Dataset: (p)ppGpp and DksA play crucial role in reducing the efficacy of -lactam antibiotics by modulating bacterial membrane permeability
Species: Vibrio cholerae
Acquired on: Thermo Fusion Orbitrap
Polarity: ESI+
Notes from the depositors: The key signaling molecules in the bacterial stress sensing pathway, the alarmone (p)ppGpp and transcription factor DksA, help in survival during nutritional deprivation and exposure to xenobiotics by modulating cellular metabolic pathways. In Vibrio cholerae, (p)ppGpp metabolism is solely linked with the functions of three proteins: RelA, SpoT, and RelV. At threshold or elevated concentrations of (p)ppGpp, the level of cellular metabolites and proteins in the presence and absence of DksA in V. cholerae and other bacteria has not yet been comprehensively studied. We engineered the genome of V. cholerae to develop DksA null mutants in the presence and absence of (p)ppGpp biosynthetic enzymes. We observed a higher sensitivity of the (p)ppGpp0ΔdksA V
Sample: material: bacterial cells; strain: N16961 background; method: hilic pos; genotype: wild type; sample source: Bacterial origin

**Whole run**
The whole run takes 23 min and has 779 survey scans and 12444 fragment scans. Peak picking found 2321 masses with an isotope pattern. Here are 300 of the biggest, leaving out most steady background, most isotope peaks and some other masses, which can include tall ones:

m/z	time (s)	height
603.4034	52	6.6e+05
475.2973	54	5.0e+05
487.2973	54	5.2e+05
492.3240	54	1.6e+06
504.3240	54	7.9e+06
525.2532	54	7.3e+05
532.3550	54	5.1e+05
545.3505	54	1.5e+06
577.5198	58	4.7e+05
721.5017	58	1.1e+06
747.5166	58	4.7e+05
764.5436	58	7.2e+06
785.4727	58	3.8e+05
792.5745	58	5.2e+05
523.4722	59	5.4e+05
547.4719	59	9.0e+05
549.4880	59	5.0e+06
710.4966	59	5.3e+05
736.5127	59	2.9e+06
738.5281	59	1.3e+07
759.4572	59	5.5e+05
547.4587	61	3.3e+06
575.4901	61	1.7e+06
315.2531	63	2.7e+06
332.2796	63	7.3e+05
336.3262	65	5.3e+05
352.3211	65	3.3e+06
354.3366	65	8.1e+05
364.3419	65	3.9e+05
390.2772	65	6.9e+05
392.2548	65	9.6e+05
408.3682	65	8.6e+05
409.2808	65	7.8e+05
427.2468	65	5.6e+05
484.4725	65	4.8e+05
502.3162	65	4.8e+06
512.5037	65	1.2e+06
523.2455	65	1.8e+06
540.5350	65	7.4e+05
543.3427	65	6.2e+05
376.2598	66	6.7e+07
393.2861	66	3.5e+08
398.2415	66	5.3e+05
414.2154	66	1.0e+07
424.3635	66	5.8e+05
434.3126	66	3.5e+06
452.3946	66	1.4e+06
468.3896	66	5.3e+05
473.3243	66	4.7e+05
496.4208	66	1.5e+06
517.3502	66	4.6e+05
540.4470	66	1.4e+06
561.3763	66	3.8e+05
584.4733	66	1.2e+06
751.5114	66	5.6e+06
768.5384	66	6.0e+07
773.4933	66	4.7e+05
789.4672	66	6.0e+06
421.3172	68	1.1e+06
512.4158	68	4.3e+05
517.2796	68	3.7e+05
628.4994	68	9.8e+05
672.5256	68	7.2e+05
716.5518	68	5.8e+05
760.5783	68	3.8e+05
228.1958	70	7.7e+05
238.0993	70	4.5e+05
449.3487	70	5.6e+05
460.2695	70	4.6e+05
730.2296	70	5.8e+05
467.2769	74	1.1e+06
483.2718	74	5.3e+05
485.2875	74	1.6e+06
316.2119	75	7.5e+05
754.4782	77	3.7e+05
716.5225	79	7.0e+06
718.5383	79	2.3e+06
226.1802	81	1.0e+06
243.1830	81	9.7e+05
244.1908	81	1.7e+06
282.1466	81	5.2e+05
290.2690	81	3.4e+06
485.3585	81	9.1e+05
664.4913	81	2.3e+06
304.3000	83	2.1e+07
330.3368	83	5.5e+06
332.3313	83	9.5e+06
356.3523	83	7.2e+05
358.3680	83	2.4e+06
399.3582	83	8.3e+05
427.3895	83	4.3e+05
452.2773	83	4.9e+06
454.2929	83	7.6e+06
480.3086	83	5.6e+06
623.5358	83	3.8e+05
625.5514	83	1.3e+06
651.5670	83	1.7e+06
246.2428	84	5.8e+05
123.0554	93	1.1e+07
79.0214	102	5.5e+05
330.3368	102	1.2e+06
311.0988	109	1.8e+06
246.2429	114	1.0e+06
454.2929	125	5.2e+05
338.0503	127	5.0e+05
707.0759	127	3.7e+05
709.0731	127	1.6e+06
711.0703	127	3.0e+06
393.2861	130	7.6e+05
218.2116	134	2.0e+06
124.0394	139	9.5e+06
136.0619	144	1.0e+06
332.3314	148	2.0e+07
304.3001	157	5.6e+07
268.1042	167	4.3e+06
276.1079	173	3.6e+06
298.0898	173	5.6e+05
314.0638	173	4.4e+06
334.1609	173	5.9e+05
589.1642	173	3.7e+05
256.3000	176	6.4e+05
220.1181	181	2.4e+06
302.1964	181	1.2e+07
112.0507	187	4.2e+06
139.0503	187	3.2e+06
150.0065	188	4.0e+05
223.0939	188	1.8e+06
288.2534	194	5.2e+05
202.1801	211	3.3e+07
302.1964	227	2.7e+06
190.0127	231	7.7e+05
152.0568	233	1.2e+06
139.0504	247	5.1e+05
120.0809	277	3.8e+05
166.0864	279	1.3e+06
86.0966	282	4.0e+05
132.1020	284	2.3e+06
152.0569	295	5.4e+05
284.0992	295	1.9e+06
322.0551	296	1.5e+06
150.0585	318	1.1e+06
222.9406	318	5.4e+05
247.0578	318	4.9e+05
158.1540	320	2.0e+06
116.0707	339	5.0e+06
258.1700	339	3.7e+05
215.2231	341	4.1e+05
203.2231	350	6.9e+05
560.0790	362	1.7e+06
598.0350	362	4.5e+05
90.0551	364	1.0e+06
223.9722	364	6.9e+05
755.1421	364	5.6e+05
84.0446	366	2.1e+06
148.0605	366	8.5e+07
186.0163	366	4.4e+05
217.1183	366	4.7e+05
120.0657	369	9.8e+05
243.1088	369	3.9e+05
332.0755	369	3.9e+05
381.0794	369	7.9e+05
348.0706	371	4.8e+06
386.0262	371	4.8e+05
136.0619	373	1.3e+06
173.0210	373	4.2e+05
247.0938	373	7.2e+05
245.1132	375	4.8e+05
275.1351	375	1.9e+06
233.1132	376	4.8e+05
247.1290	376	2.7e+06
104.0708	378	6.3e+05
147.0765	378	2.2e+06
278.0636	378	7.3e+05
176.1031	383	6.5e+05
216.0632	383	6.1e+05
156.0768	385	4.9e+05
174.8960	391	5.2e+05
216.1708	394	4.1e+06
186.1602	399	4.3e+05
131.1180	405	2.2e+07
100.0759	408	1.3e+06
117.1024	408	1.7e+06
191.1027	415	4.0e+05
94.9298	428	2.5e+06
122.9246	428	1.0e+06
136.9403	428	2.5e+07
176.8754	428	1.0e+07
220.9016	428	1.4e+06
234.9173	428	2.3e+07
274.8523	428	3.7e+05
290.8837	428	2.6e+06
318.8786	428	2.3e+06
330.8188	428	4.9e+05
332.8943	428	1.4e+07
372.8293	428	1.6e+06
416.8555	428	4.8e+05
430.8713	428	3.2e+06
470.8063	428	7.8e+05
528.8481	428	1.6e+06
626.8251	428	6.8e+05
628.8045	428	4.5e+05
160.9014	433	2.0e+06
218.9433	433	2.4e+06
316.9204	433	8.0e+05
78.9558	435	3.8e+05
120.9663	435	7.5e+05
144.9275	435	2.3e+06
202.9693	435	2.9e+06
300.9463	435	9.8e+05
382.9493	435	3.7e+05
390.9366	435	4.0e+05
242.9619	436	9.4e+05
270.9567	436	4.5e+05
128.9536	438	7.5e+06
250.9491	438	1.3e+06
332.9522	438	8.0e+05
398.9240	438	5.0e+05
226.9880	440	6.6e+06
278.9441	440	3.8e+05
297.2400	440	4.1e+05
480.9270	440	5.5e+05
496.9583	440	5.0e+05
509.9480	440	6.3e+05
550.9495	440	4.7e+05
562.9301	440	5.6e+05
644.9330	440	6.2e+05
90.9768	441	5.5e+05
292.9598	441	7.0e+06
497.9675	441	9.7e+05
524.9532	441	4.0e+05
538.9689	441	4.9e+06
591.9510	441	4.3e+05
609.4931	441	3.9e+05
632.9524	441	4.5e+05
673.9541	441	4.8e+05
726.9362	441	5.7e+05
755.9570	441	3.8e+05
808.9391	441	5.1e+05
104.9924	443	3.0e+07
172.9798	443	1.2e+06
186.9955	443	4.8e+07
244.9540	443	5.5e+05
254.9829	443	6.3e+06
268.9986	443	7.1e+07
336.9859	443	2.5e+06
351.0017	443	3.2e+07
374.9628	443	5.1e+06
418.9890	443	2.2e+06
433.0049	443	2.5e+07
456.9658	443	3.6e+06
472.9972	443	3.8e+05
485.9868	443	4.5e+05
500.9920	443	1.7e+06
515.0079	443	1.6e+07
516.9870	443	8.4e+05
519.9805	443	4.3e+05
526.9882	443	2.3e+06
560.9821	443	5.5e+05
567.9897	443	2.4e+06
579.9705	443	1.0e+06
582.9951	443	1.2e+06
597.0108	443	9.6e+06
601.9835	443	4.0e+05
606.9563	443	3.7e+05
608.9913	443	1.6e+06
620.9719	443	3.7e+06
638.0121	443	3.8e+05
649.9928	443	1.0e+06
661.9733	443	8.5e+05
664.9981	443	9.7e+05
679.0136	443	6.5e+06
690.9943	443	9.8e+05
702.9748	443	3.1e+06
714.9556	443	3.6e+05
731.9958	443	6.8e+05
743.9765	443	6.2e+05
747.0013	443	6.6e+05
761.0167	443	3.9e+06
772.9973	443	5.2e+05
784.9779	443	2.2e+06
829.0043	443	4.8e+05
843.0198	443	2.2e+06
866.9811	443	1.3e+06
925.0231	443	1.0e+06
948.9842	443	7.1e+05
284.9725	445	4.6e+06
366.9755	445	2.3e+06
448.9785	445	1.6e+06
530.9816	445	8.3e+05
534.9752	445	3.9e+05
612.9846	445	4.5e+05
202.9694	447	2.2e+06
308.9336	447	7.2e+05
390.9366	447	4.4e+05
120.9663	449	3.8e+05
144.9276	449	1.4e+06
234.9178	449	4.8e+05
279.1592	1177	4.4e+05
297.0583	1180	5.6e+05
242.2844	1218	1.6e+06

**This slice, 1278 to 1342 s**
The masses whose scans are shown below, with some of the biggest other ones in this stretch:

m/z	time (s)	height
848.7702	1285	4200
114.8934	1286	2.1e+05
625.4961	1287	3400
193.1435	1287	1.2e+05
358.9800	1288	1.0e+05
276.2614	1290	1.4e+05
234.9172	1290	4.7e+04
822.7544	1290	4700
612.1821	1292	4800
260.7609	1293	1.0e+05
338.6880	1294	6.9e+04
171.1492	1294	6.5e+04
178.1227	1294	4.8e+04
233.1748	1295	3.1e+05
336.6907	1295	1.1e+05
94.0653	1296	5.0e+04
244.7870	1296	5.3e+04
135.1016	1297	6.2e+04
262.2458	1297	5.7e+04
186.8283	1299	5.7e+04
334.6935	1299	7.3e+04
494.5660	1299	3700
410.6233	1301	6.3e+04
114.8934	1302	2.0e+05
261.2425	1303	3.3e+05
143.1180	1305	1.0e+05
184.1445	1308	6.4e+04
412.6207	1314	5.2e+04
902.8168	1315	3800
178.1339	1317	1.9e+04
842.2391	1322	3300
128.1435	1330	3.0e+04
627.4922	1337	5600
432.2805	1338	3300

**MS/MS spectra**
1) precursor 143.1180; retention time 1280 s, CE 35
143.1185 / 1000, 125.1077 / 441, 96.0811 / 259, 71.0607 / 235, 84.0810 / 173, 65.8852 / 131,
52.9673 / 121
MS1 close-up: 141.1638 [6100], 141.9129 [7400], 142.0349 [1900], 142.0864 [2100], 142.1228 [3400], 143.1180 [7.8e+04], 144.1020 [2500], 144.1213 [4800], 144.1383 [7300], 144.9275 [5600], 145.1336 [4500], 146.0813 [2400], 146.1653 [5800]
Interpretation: The ion is C7H15N2O+. Estimated probability 1.00.
Annotated peaks: 143.1185: C7H15N2O+ (precursor) | 125.1077: C7H13N2+ loss of H2O | 96.0811: C6H10N+ loss of CH5NO | 84.0810: C5H10N+ loss of C2H5NO | 71.0607: C3H7N2+ loss of C4H8O

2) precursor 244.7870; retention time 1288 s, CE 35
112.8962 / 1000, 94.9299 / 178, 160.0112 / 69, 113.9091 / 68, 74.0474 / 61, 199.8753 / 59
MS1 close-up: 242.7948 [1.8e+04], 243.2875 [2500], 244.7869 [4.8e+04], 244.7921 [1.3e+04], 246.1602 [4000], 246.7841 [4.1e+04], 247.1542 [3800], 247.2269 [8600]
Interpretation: Reads as inorganic or metal-containing ion. Estimated probability 0.65.

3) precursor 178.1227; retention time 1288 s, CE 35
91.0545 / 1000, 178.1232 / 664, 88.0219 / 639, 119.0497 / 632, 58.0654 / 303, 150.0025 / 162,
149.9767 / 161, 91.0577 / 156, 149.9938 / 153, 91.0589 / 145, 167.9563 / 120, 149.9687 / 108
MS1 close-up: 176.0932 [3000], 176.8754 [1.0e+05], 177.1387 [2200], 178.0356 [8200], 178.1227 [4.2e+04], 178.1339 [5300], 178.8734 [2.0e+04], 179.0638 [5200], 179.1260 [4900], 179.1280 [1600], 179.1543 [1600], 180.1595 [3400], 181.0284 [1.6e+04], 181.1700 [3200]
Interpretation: C11H16NO+; most likely C11H15NO as [M+H]+. No structure assigned. A better scan would help confirm this. Estimated probability 0.84.
Annotated peaks: 178.1232: C11H16NO+ (precursor) | 119.0497: C8H7O+ loss of C3H9N | 91.0545: C7H7+ loss of C4H9NO | 58.0654: C3H8N+

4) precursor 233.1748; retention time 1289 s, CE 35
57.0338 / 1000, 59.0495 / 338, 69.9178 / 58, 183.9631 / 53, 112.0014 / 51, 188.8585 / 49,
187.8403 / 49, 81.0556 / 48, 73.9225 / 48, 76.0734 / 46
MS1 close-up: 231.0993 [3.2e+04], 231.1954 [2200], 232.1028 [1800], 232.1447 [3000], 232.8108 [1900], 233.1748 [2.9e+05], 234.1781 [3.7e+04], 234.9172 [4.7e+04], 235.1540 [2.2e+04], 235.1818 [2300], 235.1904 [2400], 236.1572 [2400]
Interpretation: The ion is C12H25O4+. A better scan would help confirm this. Estimated probability 0.97.
Annotated peaks: 59.0495: C3H7O+ | 57.0338: C3H5O+

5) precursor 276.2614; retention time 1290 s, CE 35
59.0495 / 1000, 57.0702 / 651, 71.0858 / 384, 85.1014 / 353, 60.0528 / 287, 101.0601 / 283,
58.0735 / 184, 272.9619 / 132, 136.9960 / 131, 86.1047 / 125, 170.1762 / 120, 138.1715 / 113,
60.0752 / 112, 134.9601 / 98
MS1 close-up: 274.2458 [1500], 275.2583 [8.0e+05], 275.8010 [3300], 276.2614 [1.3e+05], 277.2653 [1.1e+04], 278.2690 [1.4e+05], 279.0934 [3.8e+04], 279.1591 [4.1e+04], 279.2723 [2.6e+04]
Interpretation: C16H35O3+; most likely C16H34O3 as [M+H]+. No structure assigned. The selected precursor is its M+1 isotope peak. Estimated probability 0.92.

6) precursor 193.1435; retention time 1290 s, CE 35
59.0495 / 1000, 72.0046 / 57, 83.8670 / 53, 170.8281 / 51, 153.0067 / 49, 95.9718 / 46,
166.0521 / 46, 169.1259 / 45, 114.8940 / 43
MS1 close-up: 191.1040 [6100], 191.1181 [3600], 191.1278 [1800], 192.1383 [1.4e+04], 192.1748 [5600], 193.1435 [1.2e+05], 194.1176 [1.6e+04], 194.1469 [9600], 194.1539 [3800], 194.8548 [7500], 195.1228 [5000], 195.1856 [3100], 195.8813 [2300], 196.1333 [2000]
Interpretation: Ion formula probably C9H21O4+. Estimated probability 0.73.
Annotated peaks: 59.0495: C3H7O+

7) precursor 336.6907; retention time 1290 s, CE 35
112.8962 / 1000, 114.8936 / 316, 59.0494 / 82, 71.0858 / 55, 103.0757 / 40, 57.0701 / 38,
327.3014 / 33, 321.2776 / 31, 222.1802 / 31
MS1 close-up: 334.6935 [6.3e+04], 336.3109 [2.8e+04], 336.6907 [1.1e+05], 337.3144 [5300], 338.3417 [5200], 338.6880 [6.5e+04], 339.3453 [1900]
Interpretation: Reads as inorganic or metal-containing ion. Estimated probability 0.80.

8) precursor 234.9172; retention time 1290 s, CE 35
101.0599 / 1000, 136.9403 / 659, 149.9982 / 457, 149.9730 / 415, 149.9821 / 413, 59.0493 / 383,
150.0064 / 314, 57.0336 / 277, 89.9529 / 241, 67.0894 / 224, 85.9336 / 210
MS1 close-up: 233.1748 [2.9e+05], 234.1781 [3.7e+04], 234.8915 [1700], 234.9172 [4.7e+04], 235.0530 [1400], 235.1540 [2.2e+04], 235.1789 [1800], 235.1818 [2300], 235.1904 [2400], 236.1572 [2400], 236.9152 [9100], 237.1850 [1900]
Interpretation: Neutral losses: H3PO4 to 136.9403. No formula scored well. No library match. The spectrum may be mixed.

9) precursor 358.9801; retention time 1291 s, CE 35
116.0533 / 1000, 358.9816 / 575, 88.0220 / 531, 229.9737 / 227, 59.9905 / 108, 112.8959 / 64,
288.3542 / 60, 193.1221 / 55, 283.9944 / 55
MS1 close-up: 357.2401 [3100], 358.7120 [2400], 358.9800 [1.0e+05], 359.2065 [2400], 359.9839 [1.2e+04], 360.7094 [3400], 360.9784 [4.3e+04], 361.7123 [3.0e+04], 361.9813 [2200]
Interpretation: Likely aluminium adduct ion: AlC15H8O7S+. Estimated probability 0.62.

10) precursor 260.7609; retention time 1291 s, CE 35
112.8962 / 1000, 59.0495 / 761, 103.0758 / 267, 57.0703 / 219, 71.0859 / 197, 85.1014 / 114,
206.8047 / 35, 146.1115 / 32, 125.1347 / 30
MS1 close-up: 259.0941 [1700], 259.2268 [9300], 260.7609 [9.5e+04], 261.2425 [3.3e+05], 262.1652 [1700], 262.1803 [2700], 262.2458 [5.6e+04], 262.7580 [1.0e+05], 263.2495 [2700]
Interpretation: By mass alone: 59.0495 C3H7O+, 57.0703 C4H9+. No formula scored well. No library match. The spectrum may be mixed.

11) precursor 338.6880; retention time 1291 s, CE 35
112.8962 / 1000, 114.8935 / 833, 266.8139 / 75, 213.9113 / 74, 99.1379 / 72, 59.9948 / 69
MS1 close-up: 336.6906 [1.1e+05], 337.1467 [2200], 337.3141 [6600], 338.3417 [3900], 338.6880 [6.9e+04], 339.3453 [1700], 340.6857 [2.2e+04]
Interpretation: Reads as inorganic or metal-containing ion. Estimated probability 0.65.

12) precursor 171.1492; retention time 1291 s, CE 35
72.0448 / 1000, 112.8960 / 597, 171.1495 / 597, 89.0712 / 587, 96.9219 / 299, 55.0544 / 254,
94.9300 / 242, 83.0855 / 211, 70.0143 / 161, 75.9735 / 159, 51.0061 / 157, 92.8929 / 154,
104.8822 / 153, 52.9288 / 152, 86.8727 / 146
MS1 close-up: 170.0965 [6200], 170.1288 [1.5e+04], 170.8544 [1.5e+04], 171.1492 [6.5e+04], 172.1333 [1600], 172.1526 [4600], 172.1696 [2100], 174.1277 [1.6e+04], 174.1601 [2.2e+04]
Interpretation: The ion is C9H19N2O+. A better scan would help confirm this.

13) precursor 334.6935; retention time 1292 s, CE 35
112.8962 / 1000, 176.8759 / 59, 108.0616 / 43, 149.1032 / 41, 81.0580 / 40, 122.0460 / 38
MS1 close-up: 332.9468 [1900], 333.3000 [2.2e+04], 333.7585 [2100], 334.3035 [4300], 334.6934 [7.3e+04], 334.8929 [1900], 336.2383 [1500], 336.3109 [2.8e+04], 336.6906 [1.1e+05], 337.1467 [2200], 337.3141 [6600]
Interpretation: Reads as inorganic or metal-containing ion. Estimated probability 0.65.

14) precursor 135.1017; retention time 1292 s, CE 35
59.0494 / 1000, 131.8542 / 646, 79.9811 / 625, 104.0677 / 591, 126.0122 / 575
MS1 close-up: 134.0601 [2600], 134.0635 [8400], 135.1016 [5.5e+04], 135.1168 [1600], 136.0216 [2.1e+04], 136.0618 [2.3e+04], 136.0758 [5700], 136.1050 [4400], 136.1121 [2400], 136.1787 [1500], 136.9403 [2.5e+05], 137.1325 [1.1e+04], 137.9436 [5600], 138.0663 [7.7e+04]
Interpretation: C6H15O3+; most likely C6H14O3 as [M+H]+. No structure assigned. Much of the strong signal is not assigned to this ion.

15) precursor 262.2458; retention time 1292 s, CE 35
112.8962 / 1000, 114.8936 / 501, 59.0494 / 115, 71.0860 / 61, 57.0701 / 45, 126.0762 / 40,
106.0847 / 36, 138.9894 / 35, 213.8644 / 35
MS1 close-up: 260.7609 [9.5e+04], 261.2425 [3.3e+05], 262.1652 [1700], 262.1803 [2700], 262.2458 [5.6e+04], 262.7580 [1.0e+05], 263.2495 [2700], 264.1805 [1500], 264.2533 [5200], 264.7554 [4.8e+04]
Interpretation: The ion is C15H33O3+. The selected precursor is its M+1 isotope peak. The spectrum may be mixed.

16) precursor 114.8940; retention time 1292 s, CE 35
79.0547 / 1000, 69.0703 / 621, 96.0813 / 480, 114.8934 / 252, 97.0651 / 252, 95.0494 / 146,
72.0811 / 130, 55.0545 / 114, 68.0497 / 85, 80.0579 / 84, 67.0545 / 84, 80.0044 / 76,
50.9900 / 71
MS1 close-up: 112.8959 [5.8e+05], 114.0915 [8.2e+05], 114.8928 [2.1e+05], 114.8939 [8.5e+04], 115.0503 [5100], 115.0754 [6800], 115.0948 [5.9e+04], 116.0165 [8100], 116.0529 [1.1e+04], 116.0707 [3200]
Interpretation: No formula scored well. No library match.

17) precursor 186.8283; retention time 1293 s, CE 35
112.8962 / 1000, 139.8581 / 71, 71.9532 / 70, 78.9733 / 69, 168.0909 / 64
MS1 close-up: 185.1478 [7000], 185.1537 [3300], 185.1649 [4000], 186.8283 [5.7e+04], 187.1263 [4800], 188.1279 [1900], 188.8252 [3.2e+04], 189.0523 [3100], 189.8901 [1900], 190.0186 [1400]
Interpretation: Reads as inorganic or metal-containing ion. Estimated probability 0.65.

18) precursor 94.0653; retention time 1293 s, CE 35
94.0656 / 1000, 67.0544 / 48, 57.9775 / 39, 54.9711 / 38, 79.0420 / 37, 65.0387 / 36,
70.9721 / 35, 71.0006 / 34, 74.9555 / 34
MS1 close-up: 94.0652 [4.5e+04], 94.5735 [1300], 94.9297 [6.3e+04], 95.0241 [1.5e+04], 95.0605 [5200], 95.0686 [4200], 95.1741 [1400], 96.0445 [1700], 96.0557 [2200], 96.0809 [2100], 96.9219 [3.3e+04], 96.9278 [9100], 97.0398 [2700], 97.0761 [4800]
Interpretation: Tentatively 4-Methylpyridine, Cc1ccncc1 (C6H7N, [M+H]+).

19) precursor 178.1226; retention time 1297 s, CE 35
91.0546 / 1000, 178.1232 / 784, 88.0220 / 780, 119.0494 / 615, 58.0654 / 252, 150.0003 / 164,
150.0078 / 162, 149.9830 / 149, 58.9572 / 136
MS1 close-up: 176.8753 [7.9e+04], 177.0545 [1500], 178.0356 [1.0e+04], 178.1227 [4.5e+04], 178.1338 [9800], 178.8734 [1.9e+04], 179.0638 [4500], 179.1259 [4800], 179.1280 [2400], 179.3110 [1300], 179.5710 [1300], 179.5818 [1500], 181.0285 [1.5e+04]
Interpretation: The ion is C11H16NO+. Estimated probability 1.00.
Chance of each structure for C11H16NO [M]+: trimethyl(phenacyl)azanium, C[N+](C)(C)CC(=O)c1ccccc1: 0.52 | none of these: 0.48
Annotated peaks: 178.1232: C11H16NO+ (precursor) | 119.0494: C8H7O+ loss of C3H9N | 91.0546: C7H7+ loss of C4H9NO | 58.0654: C3H8N+

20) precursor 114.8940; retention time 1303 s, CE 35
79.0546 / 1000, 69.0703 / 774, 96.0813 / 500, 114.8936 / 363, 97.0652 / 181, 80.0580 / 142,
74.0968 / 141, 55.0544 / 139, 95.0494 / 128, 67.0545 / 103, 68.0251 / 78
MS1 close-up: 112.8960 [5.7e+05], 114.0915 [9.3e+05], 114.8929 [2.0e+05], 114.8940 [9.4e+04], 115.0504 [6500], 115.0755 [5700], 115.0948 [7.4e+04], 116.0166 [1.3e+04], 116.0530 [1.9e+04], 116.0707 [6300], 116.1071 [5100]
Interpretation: No formula scored well. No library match.

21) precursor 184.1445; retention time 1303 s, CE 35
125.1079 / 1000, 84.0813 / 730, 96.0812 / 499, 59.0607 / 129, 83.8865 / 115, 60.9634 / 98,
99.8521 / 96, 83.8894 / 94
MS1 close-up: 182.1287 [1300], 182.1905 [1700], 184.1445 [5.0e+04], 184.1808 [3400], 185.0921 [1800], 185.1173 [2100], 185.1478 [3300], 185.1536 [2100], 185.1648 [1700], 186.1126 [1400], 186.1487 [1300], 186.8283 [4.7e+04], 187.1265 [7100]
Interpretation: Ion formula probably C9H18N3O+. Estimated probability 0.82.
Annotated peaks: 125.1079: C7H13N2+ loss of C2H5NO | 96.0812: C6H10N+ loss of C3H8N2O | 84.0813: C5H10N+ | 59.0607: C2H7N2+

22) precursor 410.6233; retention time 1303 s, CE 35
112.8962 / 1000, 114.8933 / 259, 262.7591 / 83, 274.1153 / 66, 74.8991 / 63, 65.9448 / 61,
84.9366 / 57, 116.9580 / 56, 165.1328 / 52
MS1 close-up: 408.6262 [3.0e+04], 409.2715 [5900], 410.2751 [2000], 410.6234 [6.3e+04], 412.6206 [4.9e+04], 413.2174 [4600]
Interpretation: Reads as inorganic or metal-containing ion. A better scan would help confirm this. Estimated probability 0.78.

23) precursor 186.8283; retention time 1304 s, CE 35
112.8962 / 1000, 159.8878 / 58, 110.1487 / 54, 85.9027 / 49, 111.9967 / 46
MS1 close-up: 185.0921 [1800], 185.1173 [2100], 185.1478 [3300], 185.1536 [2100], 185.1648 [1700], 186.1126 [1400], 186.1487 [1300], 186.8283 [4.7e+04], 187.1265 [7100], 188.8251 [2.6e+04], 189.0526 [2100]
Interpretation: Reads as inorganic or metal-containing ion. Estimated probability 0.65.

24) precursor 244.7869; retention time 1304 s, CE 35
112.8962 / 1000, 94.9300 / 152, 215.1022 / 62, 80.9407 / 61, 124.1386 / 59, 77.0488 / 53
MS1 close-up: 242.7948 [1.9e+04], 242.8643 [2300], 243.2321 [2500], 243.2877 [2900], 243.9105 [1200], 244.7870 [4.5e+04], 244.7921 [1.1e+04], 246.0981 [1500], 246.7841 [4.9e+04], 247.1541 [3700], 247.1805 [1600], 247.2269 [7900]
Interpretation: Reads as inorganic or metal-containing ion. A better scan would help confirm this. Estimated probability 0.78.

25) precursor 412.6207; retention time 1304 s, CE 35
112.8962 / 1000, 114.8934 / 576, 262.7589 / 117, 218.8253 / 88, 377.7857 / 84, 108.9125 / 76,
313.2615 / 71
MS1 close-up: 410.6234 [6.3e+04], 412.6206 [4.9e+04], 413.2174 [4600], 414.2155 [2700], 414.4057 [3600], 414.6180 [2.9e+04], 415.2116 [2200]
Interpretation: Reads as inorganic or metal-containing ion. A better scan would help confirm this. Estimated probability 0.78.

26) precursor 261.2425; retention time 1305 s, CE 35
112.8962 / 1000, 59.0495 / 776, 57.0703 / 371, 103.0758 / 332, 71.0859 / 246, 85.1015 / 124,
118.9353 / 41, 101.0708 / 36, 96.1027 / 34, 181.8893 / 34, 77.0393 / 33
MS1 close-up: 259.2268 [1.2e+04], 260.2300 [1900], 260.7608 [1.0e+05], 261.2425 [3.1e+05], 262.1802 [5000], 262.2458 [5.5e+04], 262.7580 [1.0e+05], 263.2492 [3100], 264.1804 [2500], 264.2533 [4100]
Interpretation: C15H33O3+; most likely C15H32O3 as [M+H]+. No structure assigned. Estimated probability 0.96. Class: Organooxygen compounds.
Chance of each structure for C15H32O3 [M+H]+: 1-[2-(2-methoxyethoxy)ethoxy]decane, CCCCCCCCCCOCCOCCOC: 0.45 | none of these: 0.55
Annotated peaks: 103.0758: C5H11O2+ | 85.1015: C6H13+ | 71.0859: C5H11+ | 59.0495: C3H7O+ | 57.0703: C4H9+

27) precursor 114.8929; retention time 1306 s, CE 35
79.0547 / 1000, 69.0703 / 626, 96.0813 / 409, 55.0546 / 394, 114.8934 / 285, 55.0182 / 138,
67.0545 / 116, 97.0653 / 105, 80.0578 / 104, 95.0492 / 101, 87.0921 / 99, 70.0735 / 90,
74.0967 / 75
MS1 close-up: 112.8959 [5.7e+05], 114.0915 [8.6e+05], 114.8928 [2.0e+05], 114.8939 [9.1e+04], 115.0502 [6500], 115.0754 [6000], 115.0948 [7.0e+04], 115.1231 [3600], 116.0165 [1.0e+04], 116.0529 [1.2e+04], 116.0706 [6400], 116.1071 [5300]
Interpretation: No formula scored well. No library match.

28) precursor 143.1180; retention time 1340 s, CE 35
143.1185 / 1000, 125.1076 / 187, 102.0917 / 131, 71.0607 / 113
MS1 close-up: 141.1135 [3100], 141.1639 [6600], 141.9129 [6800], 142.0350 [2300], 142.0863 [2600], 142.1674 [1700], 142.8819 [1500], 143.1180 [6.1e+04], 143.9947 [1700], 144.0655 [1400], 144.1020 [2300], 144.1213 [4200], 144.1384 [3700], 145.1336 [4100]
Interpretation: The ion is C7H15N2O+. Estimated probability 0.99.
Annotated peaks: 143.1185: C7H15N2O+ (precursor) | 125.1076: C7H13N2+ loss of H2O | 102.0917: C5H12NO+ loss of C2H3N | 71.0607: C3H7N2+ loss of C4H8O

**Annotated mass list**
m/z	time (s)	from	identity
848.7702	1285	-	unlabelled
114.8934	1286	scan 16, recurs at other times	unlabelled (perhaps background, or a peak's tail)
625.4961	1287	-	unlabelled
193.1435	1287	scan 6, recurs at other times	tentatively C9H21O4+ (perhaps background, or a peak's tail)
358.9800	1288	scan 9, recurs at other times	probably an aluminium adduct ion (perhaps background, or a peak's tail)
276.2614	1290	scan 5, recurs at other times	perhaps an isotope peak of C16H35O3+ (perhaps background, or a peak's tail)
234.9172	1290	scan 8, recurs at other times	unlabelled (perhaps background, or a peak's tail)
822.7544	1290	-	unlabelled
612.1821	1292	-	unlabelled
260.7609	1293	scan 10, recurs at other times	unlabelled (perhaps background, or a peak's tail)
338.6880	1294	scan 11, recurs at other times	probably an inorganic or metal-containing ion (perhaps background, or a peak's tail)
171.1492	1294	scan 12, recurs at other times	probably C9H19N2O+ (perhaps background, or a peak's tail)
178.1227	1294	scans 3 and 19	probably C11H15NO [M+H]+
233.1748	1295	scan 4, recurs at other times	probably C12H25O4+ (perhaps background, or a peak's tail)
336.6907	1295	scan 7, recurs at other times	probably an inorganic or metal-containing ion (perhaps background, or a peak's tail)
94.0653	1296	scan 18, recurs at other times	tentatively 4-Methylpyridine, C6H7N [M+H]+ (perhaps background, or a peak's tail)
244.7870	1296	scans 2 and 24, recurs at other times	probably an inorganic or metal-containing ion (perhaps background, or a peak's tail)
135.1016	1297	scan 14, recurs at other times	probably C6H14O3 [M+H]+ (the spectrum may be mixed) (perhaps background, or a peak's tail)
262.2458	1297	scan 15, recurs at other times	perhaps an isotope peak of C15H33O3+ (perhaps background, or a peak's tail)
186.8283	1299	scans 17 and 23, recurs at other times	probably an inorganic or metal-containing ion (perhaps background, or a peak's tail)
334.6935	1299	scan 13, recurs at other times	probably an inorganic or metal-containing ion (perhaps background, or a peak's tail)
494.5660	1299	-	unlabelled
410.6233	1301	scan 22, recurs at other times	probably an inorganic or metal-containing ion (perhaps background, or a peak's tail)
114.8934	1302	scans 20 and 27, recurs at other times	unlabelled (perhaps background, or a peak's tail)
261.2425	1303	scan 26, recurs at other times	probably C15H32O3 [M+H]+ (perhaps background, or a peak's tail)
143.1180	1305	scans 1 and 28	C7H15N2O+
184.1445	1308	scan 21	tentatively C9H18N3O+
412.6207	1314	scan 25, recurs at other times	probably an inorganic or metal-containing ion (perhaps background, or a peak's tail)
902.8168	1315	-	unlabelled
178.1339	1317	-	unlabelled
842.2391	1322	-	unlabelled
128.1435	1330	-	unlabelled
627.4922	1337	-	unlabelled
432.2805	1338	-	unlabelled